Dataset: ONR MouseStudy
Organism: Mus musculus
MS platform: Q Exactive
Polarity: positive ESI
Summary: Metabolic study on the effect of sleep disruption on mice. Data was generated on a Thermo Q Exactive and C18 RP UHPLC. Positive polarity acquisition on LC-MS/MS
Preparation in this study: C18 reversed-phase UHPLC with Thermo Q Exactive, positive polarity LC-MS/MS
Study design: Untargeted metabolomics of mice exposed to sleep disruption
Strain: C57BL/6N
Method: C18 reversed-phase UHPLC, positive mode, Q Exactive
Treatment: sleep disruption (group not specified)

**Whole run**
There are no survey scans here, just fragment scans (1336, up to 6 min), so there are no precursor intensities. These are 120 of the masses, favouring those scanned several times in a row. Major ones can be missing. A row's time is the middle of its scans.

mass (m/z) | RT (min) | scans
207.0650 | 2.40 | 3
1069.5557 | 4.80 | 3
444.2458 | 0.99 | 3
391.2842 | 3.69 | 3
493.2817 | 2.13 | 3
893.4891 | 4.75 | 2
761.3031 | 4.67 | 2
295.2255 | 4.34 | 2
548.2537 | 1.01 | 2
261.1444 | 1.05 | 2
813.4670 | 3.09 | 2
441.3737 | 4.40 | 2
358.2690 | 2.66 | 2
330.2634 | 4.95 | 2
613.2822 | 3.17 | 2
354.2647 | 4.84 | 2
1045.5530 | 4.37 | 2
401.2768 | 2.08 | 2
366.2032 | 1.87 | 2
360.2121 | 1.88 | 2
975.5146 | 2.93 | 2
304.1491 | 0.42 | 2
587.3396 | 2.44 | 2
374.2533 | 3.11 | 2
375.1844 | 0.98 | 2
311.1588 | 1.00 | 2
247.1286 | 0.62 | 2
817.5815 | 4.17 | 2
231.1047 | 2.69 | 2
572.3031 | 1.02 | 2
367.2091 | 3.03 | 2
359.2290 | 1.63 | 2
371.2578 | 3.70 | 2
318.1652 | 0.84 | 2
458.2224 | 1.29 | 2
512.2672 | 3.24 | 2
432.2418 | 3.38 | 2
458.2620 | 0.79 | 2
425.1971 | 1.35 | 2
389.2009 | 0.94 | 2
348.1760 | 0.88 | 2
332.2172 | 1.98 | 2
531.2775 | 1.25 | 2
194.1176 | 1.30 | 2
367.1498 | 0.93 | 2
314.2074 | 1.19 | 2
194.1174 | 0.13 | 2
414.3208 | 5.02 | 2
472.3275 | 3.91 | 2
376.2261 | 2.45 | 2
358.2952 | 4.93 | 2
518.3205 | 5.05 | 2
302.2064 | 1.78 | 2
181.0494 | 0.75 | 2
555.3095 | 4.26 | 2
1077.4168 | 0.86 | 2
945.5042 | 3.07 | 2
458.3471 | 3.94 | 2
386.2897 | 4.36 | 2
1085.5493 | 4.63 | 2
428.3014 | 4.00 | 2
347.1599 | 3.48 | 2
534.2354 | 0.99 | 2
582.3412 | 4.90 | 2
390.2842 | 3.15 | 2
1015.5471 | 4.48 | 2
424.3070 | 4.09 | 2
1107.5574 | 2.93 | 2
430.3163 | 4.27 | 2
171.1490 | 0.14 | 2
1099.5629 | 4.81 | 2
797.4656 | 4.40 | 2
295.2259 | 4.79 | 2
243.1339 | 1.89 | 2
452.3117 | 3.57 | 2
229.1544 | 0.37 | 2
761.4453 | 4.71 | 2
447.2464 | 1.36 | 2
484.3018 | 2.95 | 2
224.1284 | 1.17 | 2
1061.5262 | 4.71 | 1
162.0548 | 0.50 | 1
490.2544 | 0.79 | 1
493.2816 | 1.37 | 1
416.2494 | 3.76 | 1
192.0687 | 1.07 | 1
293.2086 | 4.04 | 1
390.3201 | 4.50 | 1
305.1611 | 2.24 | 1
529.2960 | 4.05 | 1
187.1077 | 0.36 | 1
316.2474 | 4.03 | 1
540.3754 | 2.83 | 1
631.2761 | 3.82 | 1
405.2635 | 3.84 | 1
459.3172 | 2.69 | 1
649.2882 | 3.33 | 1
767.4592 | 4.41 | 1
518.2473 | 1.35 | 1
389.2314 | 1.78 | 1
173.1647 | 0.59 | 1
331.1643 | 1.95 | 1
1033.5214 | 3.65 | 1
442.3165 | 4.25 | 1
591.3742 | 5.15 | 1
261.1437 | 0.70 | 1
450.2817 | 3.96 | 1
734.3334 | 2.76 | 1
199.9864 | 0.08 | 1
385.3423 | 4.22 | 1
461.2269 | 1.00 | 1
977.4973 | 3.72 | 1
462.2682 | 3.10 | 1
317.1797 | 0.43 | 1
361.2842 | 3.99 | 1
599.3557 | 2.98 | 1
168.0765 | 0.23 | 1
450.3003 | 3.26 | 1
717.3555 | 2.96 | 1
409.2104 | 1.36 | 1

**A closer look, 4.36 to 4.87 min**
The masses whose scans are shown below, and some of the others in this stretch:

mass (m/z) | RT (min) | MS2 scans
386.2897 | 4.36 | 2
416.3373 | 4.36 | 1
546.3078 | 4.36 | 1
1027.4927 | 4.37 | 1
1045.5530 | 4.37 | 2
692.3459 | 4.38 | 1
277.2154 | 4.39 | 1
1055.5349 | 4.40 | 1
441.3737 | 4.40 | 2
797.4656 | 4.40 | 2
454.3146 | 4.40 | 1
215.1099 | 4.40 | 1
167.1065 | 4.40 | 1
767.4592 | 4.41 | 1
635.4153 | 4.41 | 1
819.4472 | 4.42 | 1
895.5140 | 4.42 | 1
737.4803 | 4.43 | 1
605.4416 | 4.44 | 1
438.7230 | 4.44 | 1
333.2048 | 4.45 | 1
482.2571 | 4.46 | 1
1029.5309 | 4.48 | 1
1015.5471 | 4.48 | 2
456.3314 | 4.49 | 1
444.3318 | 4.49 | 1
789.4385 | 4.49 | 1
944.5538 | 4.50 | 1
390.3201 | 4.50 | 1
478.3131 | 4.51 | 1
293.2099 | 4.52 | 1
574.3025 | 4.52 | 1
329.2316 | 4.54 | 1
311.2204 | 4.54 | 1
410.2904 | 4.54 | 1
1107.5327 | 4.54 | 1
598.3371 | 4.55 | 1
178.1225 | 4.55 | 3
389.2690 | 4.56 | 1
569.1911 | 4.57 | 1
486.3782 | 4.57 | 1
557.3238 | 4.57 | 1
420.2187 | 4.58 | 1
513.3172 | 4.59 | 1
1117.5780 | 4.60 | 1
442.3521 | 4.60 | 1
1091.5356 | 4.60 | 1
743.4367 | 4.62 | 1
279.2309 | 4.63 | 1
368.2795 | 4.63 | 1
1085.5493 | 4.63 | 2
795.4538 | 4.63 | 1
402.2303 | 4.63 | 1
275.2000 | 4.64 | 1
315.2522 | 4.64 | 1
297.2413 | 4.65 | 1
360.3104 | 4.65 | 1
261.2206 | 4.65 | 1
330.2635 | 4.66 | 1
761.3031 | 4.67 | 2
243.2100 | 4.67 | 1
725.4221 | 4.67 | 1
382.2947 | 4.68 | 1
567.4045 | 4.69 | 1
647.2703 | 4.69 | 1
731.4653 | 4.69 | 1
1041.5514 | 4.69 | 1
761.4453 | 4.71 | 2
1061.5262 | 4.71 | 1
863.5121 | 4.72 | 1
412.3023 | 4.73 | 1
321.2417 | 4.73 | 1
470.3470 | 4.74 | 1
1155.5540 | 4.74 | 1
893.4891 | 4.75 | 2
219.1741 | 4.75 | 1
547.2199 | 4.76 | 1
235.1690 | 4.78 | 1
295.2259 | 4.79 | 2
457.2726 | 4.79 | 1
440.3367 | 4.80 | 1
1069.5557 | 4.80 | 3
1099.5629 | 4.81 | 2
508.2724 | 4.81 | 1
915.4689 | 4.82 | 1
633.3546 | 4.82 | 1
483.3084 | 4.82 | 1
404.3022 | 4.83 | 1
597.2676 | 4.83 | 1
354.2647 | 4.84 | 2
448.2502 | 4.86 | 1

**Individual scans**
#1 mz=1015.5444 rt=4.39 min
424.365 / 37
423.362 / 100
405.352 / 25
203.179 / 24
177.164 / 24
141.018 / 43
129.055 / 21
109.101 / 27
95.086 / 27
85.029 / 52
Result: Composition C51H83O20+; not identified further.
Assigned peaks:
- 423.362: C30H47O+
- 405.352: C30H45+
- 203.179: C15H23+
- 177.164: C13H21+
- 141.018: C6H5O4+
- 129.055: C6H9O3+
- 109.101: C8H13+
- 95.086: C7H11+
- 85.029: C4H5O2+

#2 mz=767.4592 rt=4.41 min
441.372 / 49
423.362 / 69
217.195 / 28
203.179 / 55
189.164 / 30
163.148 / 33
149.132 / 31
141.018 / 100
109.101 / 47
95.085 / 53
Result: Likely Soyasaponin IV, CC1(C)CC(O)C2(C)CCC3(C)C(=CCC4C5(C)CCC(OC6OC(C(=O)O)C(O)C(O)C6OC6OCC(O)C(O)C6O)C(C)(CO)C5CCC43C)C2C1 or a close isomer (C41H66O13, [M+H]+). Likely class: Prenol lipids.
Structure candidates for C41H66O13 [M+H]+, most likely first:
- 18% Soyasaponin IV, CC1(C)CC(O)C2(C)CCC3(C)C(=CCC4C5(C)CCC(OC6OC(C(=O)O)C(O)C(O)C6OC6OCC(O)C(O)C6O)C(C)(CO)C5CCC43C)C2C1
- 82% other
Assigned peaks:
- 441.372: C30H49O2+
- 423.362: C30H47O+
- 217.195: C16H25+
- 203.179: C15H23+
- 189.164: C14H21+
- 163.148: C12H19+
- 149.132: C11H17+
- 141.018: C6H5O4+
- 109.101: C8H13+
- 95.085: C7H11+

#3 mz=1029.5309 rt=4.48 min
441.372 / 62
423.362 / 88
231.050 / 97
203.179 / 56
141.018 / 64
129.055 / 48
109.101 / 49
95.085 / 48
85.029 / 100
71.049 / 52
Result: Tentatively Pisumsaponin I, CC1OC(OC2C(OC3C(OC4CCC5(C)C(CCC6(C)C5CC=C5C7CC(C)(C)CC(OC(=O)CC(=O)O)C7(C)CCC56C)C4(C)CO)OC(C(=O)O)C(O)C3O)OC(CO)C(O)C2O)C(O)C(O)C1O or a related isomer (C51H80O21, [M+H]+).
Assigned peaks:
- 441.372: C30H49O2+
- 423.362: C30H47O+
- 231.050: C9H11O7+
- 203.179: C15H23+
- 141.018: C6H5O4+
- 129.055: C6H9O3+
- 109.101: C8H13+
- 95.085: C7H11+
- 85.029: C4H5O2+
- 71.049: C4H7O+

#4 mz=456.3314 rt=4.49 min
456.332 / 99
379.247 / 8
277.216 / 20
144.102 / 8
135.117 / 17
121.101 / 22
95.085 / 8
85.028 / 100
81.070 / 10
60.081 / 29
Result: Level 3: CAR 18:2;O2 | C25H45NO6 | [M+H]+.
Assigned peaks:
- 456.332: precursor
- 379.247: C22H35O5+
- 277.216: C18H29O2+ (loss of C7H17NO4)
- 144.102: C7H14NO2+
- 135.117: C10H15+
- 121.101: C9H13+
- 95.085: C7H11+
- 85.028: C4H5O2+
- 81.070: C6H9+
- 60.081: C3H10N+

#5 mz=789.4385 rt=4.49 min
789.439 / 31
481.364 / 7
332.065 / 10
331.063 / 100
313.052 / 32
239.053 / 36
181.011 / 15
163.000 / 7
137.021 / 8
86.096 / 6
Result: Appears at about the same time as scan 2, and together they fit one molecule, C41H66O13, as [M+H]+ there and [M+Na]+ here. The ion is then C41H66NaO13+.
Assigned peaks:
- 789.439: precursor
- 481.364: C30H50NaO3+
- 331.063: C11H16NaO10+
- 313.052: C11H14NaO9+
- 239.053: C9H12NaO6+
- 181.011: C6H6NaO5+
- 163.000: C6H4NaO4+
- 137.021: C5H6NaO3+

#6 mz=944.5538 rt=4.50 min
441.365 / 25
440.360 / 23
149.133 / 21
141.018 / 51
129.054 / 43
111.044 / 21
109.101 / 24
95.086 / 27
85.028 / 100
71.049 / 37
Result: Likely CC1OC(OC2C(OC3C(OC4CCC5(C)C(CCC6(C)C5CC=C5C7CC(C)(C)CC(O)C7(C)CCC56C)C4(C)C)OC(C(=O)O)C(O)C3O)OC(CO)C(O)C2O)C(O)C(O)C1O or a close isomer (C48H78O17, [M+NH4]+).
Structure candidates for C48H78O17 [M+NH4]+, most likely first:
- 22% CC1OC(OC2C(OC3C(OC4CCC5(C)C(CCC6(C)C5CC=C5C7CC(C)(C)CC(O)C7(C)CCC56C)C4(C)C)OC(C(=O)O)C(O)C3O)OC(CO)C(O)C2O)C(O)C(O)C1O
- 78% other
Assigned peaks:
- 149.133: C11H17+
- 141.018: C6H5O4+
- 129.054: C6H9O3+
- 111.044: C6H7O2+
- 109.101: C8H13+
- 95.086: C7H11+
- 85.028: C4H5O2+
- 71.049: C4H7O+

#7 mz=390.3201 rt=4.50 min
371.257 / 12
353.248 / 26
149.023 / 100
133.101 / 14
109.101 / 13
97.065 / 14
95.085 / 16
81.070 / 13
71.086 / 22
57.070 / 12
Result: Composition C21H44NO5+; not identified further. This scan alone may not settle the call.

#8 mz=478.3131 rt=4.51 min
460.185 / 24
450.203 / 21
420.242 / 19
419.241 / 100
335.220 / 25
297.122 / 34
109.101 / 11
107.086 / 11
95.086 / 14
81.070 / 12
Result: Elutes with scan 4, and the two masses fit one molecule, C25H45NO6, as [M+H]+ there and [M+Na]+ here. Tentatively the lipid CAR 18:2;O2 (C25H45NO6, [M+Na]+).
Assigned peaks:
- 419.241: C22H36NaO6+ (loss of C3H9N)
- 109.101: C8H13+
- 107.086: C8H11+
- 95.086: C7H11+
- 81.070: C6H9+

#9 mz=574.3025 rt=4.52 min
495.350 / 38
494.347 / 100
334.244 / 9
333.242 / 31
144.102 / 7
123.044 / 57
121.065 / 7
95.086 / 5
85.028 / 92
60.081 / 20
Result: Likely formula C28H47NO9S ([M+H]+, ion C28H48NO9S+).
Structure candidates for C28H47NO9S [M+H]+, most likely first:
- 22% C[N+](C)(C)CC(CC(=O)[O-])OC(=O)CCCCCCCCCCCCCCc1cc(O)cc(OS(=O)(=O)O)c1 (in silico)
- 78% other
Assigned peaks:
- 494.347: C28H48NO6+ (loss of SO3)
- 333.242: C21H33O3+
- 144.102: C7H14NO2+
- 123.044: C7H7O2+
- 121.065: C8H9O+
- 95.086: C7H11+
- 85.028: C4H5O2+
- 60.081: C3H10N+

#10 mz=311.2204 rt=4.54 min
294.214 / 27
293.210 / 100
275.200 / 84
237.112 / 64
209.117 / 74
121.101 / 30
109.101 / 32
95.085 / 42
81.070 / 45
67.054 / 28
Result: Composition C18H31O4+; not identified further.
Assigned peaks:
- 293.210: C18H29O3+ (loss of H2O)
- 275.200: C18H27O2+ (loss of 2 H2O)
- 209.117: C12H17O3+ (loss of C6H14O)
- 121.101: C9H13+ (loss of C9H18O4)
- 109.101: C8H13+
- 95.085: C7H11+
- 81.070: C6H9+
- 67.054: C5H7+

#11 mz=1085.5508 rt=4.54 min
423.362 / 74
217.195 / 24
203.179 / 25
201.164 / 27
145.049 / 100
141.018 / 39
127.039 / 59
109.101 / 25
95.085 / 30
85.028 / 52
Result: Composition C54H85O22+; not identified further.
Assigned peaks:
- 423.362: C30H47O+
- 217.195: C16H25+
- 203.179: C15H23+
- 201.164: C15H21+
- 145.049: C6H9O4+
- 141.018: C6H5O4+
- 127.039: C6H7O3+
- 109.101: C8H13+
- 95.085: C7H11+
- 85.028: C4H5O2+

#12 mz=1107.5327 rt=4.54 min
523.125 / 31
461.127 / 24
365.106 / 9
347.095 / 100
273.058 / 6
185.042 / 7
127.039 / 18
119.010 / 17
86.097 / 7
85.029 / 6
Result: Likely formula C54H84O22 ([M+Na]+, ion C54H84NaO22+).
Assigned peaks:
- 347.095: C12H20NaO10+
- 273.058: C9H14NaO8+
- 185.042: C6H10NaO5+
- 127.039: C6H7O3+
- 119.010: C5H4NaO2+
- 85.029: C4H5O2+

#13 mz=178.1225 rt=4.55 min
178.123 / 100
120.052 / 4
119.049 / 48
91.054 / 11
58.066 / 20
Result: Composition C11H16NO+; not identified further.
Structure candidates for C11H16NO [M]+, most likely first:
- 34% (3-formylphenyl)methyl-trimethylazanium, C[N+](C)(C)Cc1cccc(C=O)c1
- 27% (2-formylphenyl)methyl-trimethylazanium, C[N+](C)(C)Cc1ccccc1C=O
- 16% trimethyl(phenacyl)azanium, C[N+](C)(C)CC(=O)c1ccccc1
- 4% (4-formylphenyl)methyl-trimethylazanium, C[N+](C)(C)Cc1ccc(C=O)cc1
- 19% other
Assigned peaks:
- 178.123: precursor
- 119.049: C8H7O+ (loss of C3H9N)
- 91.054: C7H7+ (loss of C4H9NO)
- 58.066: C3H8N+ (loss of C8H8O)

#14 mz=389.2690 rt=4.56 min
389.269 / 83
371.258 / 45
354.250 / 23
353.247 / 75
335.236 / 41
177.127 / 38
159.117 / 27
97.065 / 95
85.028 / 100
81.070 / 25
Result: Composition C24H37O4+; not identified further. Likely class: Steroids and steroid derivatives.
Assigned peaks:
- 389.269: precursor
- 371.258: C24H35O3+ (loss of H2O)
- 353.247: C24H33O2+ (loss of 2 H2O)
- 335.236: C24H31O+ (loss of 3 H2O)
- 177.127: C12H17O+
- 159.117: C12H15+
- 97.065: C6H9O+
- 85.028: C4H5O2+
- 81.070: C6H9+

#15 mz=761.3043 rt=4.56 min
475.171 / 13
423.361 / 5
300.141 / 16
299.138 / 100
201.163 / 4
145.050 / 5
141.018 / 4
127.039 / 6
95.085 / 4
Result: Tentatively Bilirubin glucuronide, C=CC1=C(C)C(=Cc2[nH]c(Cc3[nH]c(C=C4NC(=O)C(C)=C4C=C)c(C)c3CCC(=O)O)c(CCC(=O)OC3OC(C(=O)O)C(O)C(O)C3O)c2C)NC1=O or a related isomer (C39H44N4O12, [M+H]+).
Structure candidates for C39H44N4O12 [M+H]+, most likely first:
- 23% Bilirubin glucuronide, C=CC1=C(C)C(=Cc2[nH]c(Cc3[nH]c(C=C4NC(=O)C(C)=C4C=C)c(C)c3CCC(=O)O)c(CCC(=O)OC3OC(C(=O)O)C(O)C(O)C3O)c2C)NC1=O
- 21% mono(glucosyluronic acid)bilirubin, C=CC1=C(C)C(=Cc2[nH]c(Cc3[nH]c(C=C4NC(=O)C(C)=C4C=C)c(C)c3CCC(=O)OC3OC(C(=O)O)C(O)C(O)C3O)c(CCC(=O)O)c2C)NC1=O
- 3% C=CC1=C(C)C(=Cc2[nH]c(Cc3[nH]c(C=C4NC(=O)C(C)=C4C=C)c(C)c3CCC(=O)O)c(CCC(=O)OC3C(O)C(O)OC(C(=O)O)C3O)c2C)NC1=O
- 3% C=CC1=C(C)C(=Cc2[nH]c(Cc3[nH]c(C=C4NC(=O)C(C)=C4C=C)c(C)c3CCC(=O)O)c(CCC(=O)OC3C(O)OC(C(=O)O)C(O)C3O)c2C)NC1=O
- 50% other
Assigned peaks:
- 475.171: C23H27N2O9+
- 299.138: C17H19N2O3+
- 201.163: C15H21+
- 145.050: C6H9O4+
- 141.018: C6H5O4+
- 127.039: C6H7O3+
- 95.085: C7H11+

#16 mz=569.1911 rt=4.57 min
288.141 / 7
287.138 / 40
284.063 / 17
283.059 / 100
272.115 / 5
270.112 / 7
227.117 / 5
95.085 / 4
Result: Ranked ion formulas (unconfirmed): C32H29N2O8+ 0.14. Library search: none.

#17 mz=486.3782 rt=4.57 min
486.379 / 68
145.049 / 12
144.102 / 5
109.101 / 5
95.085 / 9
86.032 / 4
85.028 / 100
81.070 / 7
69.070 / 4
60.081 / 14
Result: Level 3: CAR 20:1;O2 | C27H51NO6 | [M+H]+.
Assigned peaks:
- 486.379: precursor
- 145.049: C6H9O4+
- 144.102: C7H14NO2+
- 109.101: C8H13+
- 95.085: C7H11+
- 85.028: C4H5O2+
- 81.070: C6H9+
- 69.070: C5H9+
- 60.081: C3H10N+

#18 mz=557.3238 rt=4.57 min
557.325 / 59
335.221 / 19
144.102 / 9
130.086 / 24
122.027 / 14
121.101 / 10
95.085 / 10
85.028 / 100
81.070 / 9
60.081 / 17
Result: Small ions: 121.101 C9H13+, 95.085 C7H11+, 85.028 C4H5O2+, 81.070 C6H9+, 60.081 C3H10N+. No confident formula. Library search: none.

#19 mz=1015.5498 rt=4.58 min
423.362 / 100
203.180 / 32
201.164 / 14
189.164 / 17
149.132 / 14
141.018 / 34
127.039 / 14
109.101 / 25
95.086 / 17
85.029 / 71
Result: Composition C51H83O20+; not identified further.
Assigned peaks:
- 423.362: C30H47O+
- 203.180: C15H23+
- 201.164: C15H21+
- 189.164: C14H21+
- 149.132: C11H17+
- 141.018: C6H5O4+
- 127.039: C6H7O3+
- 109.101: C8H13+
- 95.086: C7H11+
- 85.029: C4H5O2+

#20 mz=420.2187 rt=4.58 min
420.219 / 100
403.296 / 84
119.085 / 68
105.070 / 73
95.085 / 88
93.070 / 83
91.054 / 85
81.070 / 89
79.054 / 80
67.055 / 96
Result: Small ions: 119.085 C9H11+, 105.070 C8H9+, 95.085 C7H11+, 93.070 C7H9+, 91.054 C7H7+, 81.070 C6H9+, 79.054 C6H7+, 67.055 C5H7+. Ranked ion formulas (unconfirmed): C23H34NO4S+ 0.28. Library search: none.

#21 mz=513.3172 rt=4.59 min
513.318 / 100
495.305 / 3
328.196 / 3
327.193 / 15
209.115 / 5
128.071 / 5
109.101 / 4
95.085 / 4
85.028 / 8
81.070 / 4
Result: Likely formula C29H46O6 ([M+Na]+, ion C29H46NaO6+).
Assigned peaks:
- 513.318: precursor
- 327.193: C19H28NaO3+ (loss of C10H18O3)
- 209.115: C10H18NaO3+
- 109.101: C8H13+
- 95.085: C7H11+
- 85.028: C4H5O2+
- 81.070: C6H9+

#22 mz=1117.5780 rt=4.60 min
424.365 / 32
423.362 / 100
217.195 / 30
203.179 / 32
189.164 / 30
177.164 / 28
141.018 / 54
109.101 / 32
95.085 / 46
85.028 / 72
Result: Composition C55H89O23+; not identified further.
Assigned peaks:
- 423.362: C30H47O+
- 217.195: C16H25+
- 203.179: C15H23+
- 189.164: C14H21+
- 177.164: C13H21+
- 141.018: C6H5O4+
- 109.101: C8H13+
- 95.085: C7H11+
- 85.028: C4H5O2+

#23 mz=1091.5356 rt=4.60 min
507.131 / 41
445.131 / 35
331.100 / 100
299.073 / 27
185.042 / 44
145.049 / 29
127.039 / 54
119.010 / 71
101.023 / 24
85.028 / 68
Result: Likely Soyasaponin bg, CC1=C(O)C(=O)CC(OC2CC(C)(C)CC3C4=CCC5C6(C)CCC(OC7OC(C(=O)O)C(O)C(O)C7OC7OC(CO)C(O)C(O)C7OC7OC(C)C(O)C(O)C7O)C(C)(CO)C6CCC5(C)C4(C)CCC23C)O1 or a close isomer (C54H84O21, [M+Na]+). Likely class: Prenol lipids.
Structure candidates for C54H84O21 [M+Na]+, most likely first:
- 45% Soyasaponin bg, CC1=C(O)C(=O)CC(OC2CC(C)(C)CC3C4=CCC5C6(C)CCC(OC7OC(C(=O)O)C(O)C(O)C7OC7OC(CO)C(O)C(O)C7OC7OC(C)C(O)C(O)C7O)C(C)(CO)C6CCC5(C)C4(C)CCC23C)O1
- 55% other
Assigned peaks:
- 445.131: C17H26NaO12+
- 331.100: C12H20NaO9+
- 299.073: C11H16NaO8+
- 185.042: C6H10NaO5+
- 145.049: C6H9O4+
- 127.039: C6H7O3+
- 119.010: C5H4NaO2+
- 101.023: C4H5O3+
- 85.028: C4H5O2+

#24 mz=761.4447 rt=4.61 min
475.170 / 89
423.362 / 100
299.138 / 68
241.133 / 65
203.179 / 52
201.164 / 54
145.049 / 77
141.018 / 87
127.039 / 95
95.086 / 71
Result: Ion formula probably C42H65O12+. Another ion of the same compound would help confirm this.
Assigned peaks:
- 423.362: C30H47O+
- 203.179: C15H23+
- 201.164: C15H21+
- 145.049: C6H9O4+
- 141.018: C6H5O4+
- 127.039: C6H7O3+
- 95.086: C7H11+

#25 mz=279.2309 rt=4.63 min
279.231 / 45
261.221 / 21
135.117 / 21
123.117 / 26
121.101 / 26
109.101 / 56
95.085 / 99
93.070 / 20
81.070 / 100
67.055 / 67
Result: Composition C18H31O2+; not identified further. Likely class: Fatty Acyls.
Assigned peaks:
- 279.231: precursor
- 261.221: C18H29O+ (loss of H2O)
- 135.117: C10H15+ (loss of C8H16O2)
- 123.117: C9H15+ (loss of C9H16O2)
- 121.101: C9H13+ (loss of C9H18O2)
- 109.101: C8H13+ (loss of C10H18O2)
- 95.085: C7H11+ (loss of C11H20O2)
- 93.070: C7H9+ (loss of C11H22O2)
- 81.070: C6H9+ (loss of C12H22O2)
- 67.055: C5H7+

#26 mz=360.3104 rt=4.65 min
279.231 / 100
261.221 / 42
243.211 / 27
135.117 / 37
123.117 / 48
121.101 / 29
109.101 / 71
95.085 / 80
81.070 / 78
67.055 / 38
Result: Likely formula C20H38O4 ([M+NH4]+, ion C20H42NO4+).
Assigned peaks:
- 279.231: C18H31O2+
- 261.221: C18H29O+
- 243.211: C18H27+
- 135.117: C10H15+
- 123.117: C9H15+
- 121.101: C9H13+
- 109.101: C8H13+
- 95.085: C7H11+
- 81.070: C6H9+
- 67.055: C5H7+

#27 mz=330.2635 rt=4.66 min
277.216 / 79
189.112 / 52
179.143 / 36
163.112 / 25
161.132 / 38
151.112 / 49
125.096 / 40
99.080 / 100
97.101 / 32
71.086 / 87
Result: Likely formula C18H32O4 ([M+NH4]+, ion C18H36NO4+).
Assigned peaks:
- 277.216: C18H29O2+ (loss of 2 H2O + NH3)
- 189.112: C9H17O4+ (loss of C9H19N)
- 179.143: C12H19O+
- 163.112: C11H15O+
- 161.132: C12H17+
- 151.112: C10H15O+
- 125.096: C8H13O+
- 99.080: C6H11O+
- 97.101: C7H13+
- 71.086: C5H11+

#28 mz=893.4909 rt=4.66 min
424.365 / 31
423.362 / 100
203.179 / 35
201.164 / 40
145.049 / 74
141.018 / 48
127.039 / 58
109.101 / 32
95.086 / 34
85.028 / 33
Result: Ion formula probably C47H73O16+.
Assigned peaks:
- 423.362: C30H47O+
- 203.179: C15H23+
- 201.164: C15H21+
- 145.049: C6H9O4+
- 141.018: C6H5O4+
- 127.039: C6H7O3+
- 109.101: C8H13+
- 95.086: C7H11+
- 85.028: C4H5O2+

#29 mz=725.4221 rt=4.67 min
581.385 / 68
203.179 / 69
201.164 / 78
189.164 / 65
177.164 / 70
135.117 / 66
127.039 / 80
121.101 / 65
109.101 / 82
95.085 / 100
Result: Small ions: 135.117 C10H15+, 127.039 C6H7O3+, 121.101 C9H13+, 109.101 C8H13+, 95.085 C7H11+. Ranked ion formulas (unconfirmed): C42H61O10+ 0.17; C37H61N2O12+ 0.10; C40H62NaO10+ 0.08. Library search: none.

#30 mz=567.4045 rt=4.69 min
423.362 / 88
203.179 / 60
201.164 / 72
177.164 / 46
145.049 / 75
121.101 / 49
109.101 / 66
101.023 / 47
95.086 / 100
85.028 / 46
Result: Composition C36H55O5+; not identified further.
Assigned peaks:
- 423.362: C30H47O+ (loss of C6H8O4)
- 203.179: C15H23+
- 201.164: C15H21+
- 177.164: C13H21+
- 145.049: C6H9O4+
- 121.101: C9H13+
- 109.101: C8H13+
- 101.023: C4H5O3+
- 95.086: C7H11+
- 85.028: C4H5O2+

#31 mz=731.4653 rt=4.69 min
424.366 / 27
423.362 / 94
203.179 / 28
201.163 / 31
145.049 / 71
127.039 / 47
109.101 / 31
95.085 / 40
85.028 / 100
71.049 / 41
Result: Small ions: 127.039 C6H7O3+, 109.101 C8H13+, 95.085 C7H11+, 85.028 C4H5O2+, 71.049 C4H7O+. Ranked ion formulas (unconfirmed): C49H63O5+ 0.18. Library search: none.

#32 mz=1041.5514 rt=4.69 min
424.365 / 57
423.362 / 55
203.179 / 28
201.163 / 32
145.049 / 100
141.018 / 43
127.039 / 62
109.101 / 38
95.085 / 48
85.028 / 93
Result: Small ions: 109.101 C8H13+, 95.085 C7H11+, 85.028 C4H5O2+. No confident formula. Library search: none.

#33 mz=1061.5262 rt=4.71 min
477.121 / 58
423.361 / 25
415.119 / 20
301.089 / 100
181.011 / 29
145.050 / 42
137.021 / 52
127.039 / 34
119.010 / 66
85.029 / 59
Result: Tentatively 3-Rha(1-2)Ara(1-2)GluA-22-DDMP Soyasaponenol B (NMR), CC1=C(O)C(=O)CC(OC2CC(C)(C)CC3C4=CCC5C6(C)CCC(OC7OC(C(=O)O)C(O)C(O)C7OC7OCC(O)C(O)C7OC7OC(C)C(O)C(O)C7O)C(C)(CO)C6CCC5(C)C4(C)CCC23C)O1 or a related isomer (C53H82O20, [M+Na]+). Likely class: Organooxygen compounds.
Assigned peaks:
- 477.121: C17H26NaO14+
- 301.089: C11H18NaO8+
- 181.011: C6H6NaO5+
- 145.050: C6H9O4+
- 137.021: C5H6NaO3+
- 127.039: C6H7O3+
- 119.010: C5H4NaO2+
- 85.029: C4H5O2+

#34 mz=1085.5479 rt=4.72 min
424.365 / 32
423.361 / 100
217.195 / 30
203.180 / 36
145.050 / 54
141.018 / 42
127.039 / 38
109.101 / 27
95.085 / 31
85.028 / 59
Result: Composition C54H85O22+; not identified further.
Assigned peaks:
- 423.361: C30H47O+
- 217.195: C16H25+
- 203.180: C15H23+
- 145.050: C6H9O4+
- 141.018: C6H5O4+
- 127.039: C6H7O3+
- 109.101: C8H13+
- 95.085: C7H11+
- 85.028: C4H5O2+

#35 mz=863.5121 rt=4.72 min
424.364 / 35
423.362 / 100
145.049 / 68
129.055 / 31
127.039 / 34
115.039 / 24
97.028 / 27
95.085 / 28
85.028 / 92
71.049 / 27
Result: Small ions: 129.055 C6H9O3+, 127.039 C6H7O3+, 115.039 C5H7O3+, 97.028 C5H5O2+, 95.085 C7H11+, 85.028 C4H5O2+, 71.049 C4H7O+. No confident formula. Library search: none.

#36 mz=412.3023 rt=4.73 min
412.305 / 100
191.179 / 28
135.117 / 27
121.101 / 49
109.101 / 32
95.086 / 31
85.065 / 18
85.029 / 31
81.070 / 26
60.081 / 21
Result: Small ions: 135.117 C10H15+, 121.101 C9H13+, 109.101 C8H13+, 95.086 C7H11+, 85.065 C5H9O+, 85.029 C4H5O2+, 81.070 C6H9+, 60.081 C3H10N+. No confident formula. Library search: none.

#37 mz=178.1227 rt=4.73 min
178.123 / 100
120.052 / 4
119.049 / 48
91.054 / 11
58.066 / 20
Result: Composition C11H16NO+; not identified further. Likely class: Benzene and substituted derivatives.
Structure candidates for C11H16NO [M]+, most likely first:
- 34% (3-formylphenyl)methyl-trimethylazanium, C[N+](C)(C)Cc1cccc(C=O)c1
- 27% (2-formylphenyl)methyl-trimethylazanium, C[N+](C)(C)Cc1ccccc1C=O
- 16% trimethyl(phenacyl)azanium, C[N+](C)(C)CC(=O)c1ccccc1
- 4% (4-formylphenyl)methyl-trimethylazanium, C[N+](C)(C)Cc1ccc(C=O)cc1
- 19% other
Assigned peaks:
- 178.123: precursor
- 119.049: C8H7O+ (loss of C3H9N)
- 91.054: C7H7+ (loss of C4H9NO)
- 58.066: C3H8N+ (loss of C8H8O)

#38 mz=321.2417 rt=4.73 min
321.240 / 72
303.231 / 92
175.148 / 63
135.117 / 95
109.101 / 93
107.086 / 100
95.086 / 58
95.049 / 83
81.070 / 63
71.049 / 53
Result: Mass differences fit H2O to 303.231. Small ions: 135.117 C10H15+, 109.101 C8H13+, 107.086 C8H11+, 95.086 C7H11+, 95.049 C6H7O+, 81.070 C6H9+, 71.049 C4H7O+. No confident formula. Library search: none.

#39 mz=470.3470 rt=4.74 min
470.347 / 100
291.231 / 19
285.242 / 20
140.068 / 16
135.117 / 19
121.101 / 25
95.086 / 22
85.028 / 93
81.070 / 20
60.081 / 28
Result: Lipid: CAR 19:2;O2 (C26H47NO6, [M+H]+).
Assigned peaks:
- 470.347: precursor
- 291.231: C19H31O2+ (loss of C7H17NO4)
- 285.242: C17H33O3+ (loss of C9H15NO3)
- 135.117: C10H15+
- 121.101: C9H13+
- 95.086: C7H11+
- 85.028: C4H5O2+
- 81.070: C6H9+
- 60.081: C3H10N+

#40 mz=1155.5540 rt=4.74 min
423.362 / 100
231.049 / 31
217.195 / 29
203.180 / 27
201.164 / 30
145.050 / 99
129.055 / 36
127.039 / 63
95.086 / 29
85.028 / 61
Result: Ion formula probably C55H88NaO24+. Another ion of the same compound would help confirm this.
Assigned peaks:
- 231.049: C9H11O7+
- 217.195: C16H25+
- 203.180: C15H23+
- 201.164: C15H21+
- 145.050: C6H9O4+
- 129.055: C6H9O3+
- 127.039: C6H7O3+
- 95.086: C7H11+
- 85.028: C4H5O2+

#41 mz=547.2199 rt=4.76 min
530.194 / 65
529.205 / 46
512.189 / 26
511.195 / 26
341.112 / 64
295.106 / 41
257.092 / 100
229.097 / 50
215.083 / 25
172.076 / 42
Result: Mass differences fit NH3 to 530.194. No confident formula. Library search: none.

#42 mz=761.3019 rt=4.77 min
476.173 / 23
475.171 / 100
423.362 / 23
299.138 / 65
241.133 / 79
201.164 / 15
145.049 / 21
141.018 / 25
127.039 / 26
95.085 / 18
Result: Ion formula probably C39H45N4O12+.
Assigned peaks:
- 475.171: C23H27N2O9+
- 299.138: C17H19N2O3+
- 241.133: C15H17N2O+
- 201.164: C15H21+
- 145.049: C6H9O4+
- 141.018: C6H5O4+
- 127.039: C6H7O3+
- 95.085: C7H11+

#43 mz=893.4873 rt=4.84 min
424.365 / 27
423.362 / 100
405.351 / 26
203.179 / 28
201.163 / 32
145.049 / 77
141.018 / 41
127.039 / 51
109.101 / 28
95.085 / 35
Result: Ion formula probably C47H73O16+.
Assigned peaks:
- 423.362: C30H47O+
- 405.351: C30H45+
- 203.179: C15H23+
- 201.163: C15H21+
- 145.049: C6H9O4+
- 141.018: C6H5O4+
- 127.039: C6H7O3+
- 109.101: C8H13+
- 95.085: C7H11+

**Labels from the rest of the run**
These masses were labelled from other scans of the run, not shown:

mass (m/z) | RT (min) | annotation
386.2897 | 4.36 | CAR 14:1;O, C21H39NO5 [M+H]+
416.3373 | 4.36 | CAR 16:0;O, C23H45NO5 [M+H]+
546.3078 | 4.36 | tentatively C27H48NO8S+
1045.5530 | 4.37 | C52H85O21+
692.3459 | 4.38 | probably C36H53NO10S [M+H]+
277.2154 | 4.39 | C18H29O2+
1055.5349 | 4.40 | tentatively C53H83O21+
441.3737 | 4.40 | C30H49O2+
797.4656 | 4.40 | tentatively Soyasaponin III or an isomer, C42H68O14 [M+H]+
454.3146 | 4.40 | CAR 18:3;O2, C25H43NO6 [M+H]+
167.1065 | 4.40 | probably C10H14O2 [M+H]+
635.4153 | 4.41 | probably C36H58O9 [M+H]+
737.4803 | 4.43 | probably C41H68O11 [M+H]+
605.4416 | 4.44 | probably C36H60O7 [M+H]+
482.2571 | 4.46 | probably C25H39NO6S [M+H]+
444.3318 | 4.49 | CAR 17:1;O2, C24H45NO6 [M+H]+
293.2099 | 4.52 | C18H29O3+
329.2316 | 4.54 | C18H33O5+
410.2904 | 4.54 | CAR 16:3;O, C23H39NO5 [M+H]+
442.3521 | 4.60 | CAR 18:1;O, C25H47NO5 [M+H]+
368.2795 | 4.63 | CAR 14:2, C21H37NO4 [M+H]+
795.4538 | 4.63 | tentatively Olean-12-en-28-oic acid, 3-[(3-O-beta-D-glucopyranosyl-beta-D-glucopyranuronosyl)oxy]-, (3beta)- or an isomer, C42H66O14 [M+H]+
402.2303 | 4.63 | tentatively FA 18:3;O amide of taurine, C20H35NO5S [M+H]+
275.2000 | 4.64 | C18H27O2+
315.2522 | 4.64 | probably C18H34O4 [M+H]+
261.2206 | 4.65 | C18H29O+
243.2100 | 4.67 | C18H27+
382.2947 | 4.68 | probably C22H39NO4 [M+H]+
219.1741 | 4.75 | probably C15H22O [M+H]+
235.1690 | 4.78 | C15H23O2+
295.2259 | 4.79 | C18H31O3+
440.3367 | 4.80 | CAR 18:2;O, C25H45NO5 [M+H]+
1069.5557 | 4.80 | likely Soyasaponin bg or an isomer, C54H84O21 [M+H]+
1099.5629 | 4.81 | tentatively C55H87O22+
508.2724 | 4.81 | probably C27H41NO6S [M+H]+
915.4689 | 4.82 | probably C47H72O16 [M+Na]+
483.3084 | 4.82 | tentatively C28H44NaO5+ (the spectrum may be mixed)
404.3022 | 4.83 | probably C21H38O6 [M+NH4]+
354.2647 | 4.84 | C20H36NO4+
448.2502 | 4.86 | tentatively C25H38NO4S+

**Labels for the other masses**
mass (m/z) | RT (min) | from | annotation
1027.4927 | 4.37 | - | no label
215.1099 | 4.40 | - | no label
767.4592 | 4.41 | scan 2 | likely Soyasaponin IV or an isomer, C41H66O13 [M+H]+
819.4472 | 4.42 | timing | probably [M+Na]+ of the molecule that gives 797.4656 (tentatively Soyasaponin III or an isomer)
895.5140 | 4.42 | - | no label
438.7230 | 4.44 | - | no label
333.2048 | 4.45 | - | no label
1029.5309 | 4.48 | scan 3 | tentatively Pisumsaponin I or an isomer, C51H80O21 [M+H]+
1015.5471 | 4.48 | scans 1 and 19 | C51H83O20+
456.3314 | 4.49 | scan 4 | CAR 18:2;O2, C25H45NO6 [M+H]+
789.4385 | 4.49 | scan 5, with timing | probably [M+Na]+ of the molecule that gives 767.4592 (likely Soyasaponin IV or an isomer)
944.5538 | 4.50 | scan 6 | likely CC1OC(OC2C(OC3C(OC4CCC5(C)C(CCC6(C)C5CC=C5C7CC(C)(C)CC(O)C7(C)CCC56C)C4(C)C)OC(C(=O)O)C(O)C3O)OC(CO)C(O)C2O)C(O)C(O)C1O or an isomer, C48H78O17 [M+NH4]+
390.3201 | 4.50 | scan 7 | probably C21H44NO5+
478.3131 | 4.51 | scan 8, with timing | probably [M+Na]+ of the molecule that gives 456.3314 (CAR 18:2;O2)
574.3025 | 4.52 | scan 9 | probably C28H47NO9S [M+H]+
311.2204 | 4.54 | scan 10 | C18H31O4+
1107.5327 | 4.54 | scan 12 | probably C54H84O22 [M+Na]+
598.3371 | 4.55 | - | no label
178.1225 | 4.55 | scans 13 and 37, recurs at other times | C11H16NO+ (perhaps background, or a peak's tail)
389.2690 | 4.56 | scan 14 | C24H37O4+
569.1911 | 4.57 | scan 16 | no label
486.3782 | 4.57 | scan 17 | CAR 20:1;O2, C27H51NO6 [M+H]+
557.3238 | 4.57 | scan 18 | no label
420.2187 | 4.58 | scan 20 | no label
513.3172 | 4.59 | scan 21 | probably C29H46O6 [M+Na]+
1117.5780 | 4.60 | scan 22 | C55H89O23+
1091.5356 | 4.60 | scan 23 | likely Soyasaponin bg or an isomer, C54H84O21 [M+Na]+
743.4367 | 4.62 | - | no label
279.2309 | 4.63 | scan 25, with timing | probably [M+H-2H2O]+ of the molecule that gives 315.2522 (C18H34O4)
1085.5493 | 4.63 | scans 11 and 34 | C54H85O22+
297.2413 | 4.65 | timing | probably [M+H-H2O]+ of the molecule that gives 315.2522 (C18H34O4)
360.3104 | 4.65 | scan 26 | probably C20H38O4 [M+NH4]+
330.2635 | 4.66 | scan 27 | probably C18H32O4 [M+NH4]+
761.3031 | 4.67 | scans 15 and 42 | tentatively Bilirubin glucuronide or an isomer, C39H44N4O12 [M+H]+
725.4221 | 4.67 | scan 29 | no label
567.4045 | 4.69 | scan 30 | C36H55O5+
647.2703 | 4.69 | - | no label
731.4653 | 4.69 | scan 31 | no label
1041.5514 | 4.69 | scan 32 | no label
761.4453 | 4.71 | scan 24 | tentatively C42H65O12+
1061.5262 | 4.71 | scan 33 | tentatively 3-Rha(1-2)Ara(1-2)GluA-22-DDMP Soyasaponenol B (NMR) or an isomer, C53H82O20 [M+Na]+
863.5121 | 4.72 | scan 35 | no label
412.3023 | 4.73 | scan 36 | no label
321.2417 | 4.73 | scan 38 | no label
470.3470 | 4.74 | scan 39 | CAR 19:2;O2, C26H47NO6 [M+H]+
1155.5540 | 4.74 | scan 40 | tentatively C55H88NaO24+
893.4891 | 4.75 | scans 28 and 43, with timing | probably [M+H]+ of the molecule that gives 915.4689 (C47H72O16)
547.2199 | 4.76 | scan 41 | no label
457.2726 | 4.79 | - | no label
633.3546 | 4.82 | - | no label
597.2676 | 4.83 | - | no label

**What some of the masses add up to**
- At 4.40 min, 2 masses probably come from one molecule, tentatively Soyasaponin III or an isomer (C42H68O14): 797.4656 [M+H]+ and 819.4472 [M+Na]+.
- At 4.41 min, 2 masses probably come from one molecule, likely Soyasaponin IV or an isomer (C41H66O13): 767.4592 [M+H]+ and 789.4385 [M+Na]+.
- At 4.49 min, 2 masses probably come from one molecule, CAR 18:2;O2 (C25H45NO6): 456.3314 [M+H]+ and 478.3131 [M+Na]+.
- At 4.64 min, 3 masses probably come from one molecule, C18H34O4: 315.2522 [M+H]+, 297.2413 [M+H-H2O]+ and 279.2309 [M+H-2H2O]+.
- At 4.82 min, 2 masses probably come from one molecule, C47H72O16: 915.4689 [M+Na]+ and 893.4891 [M+H]+.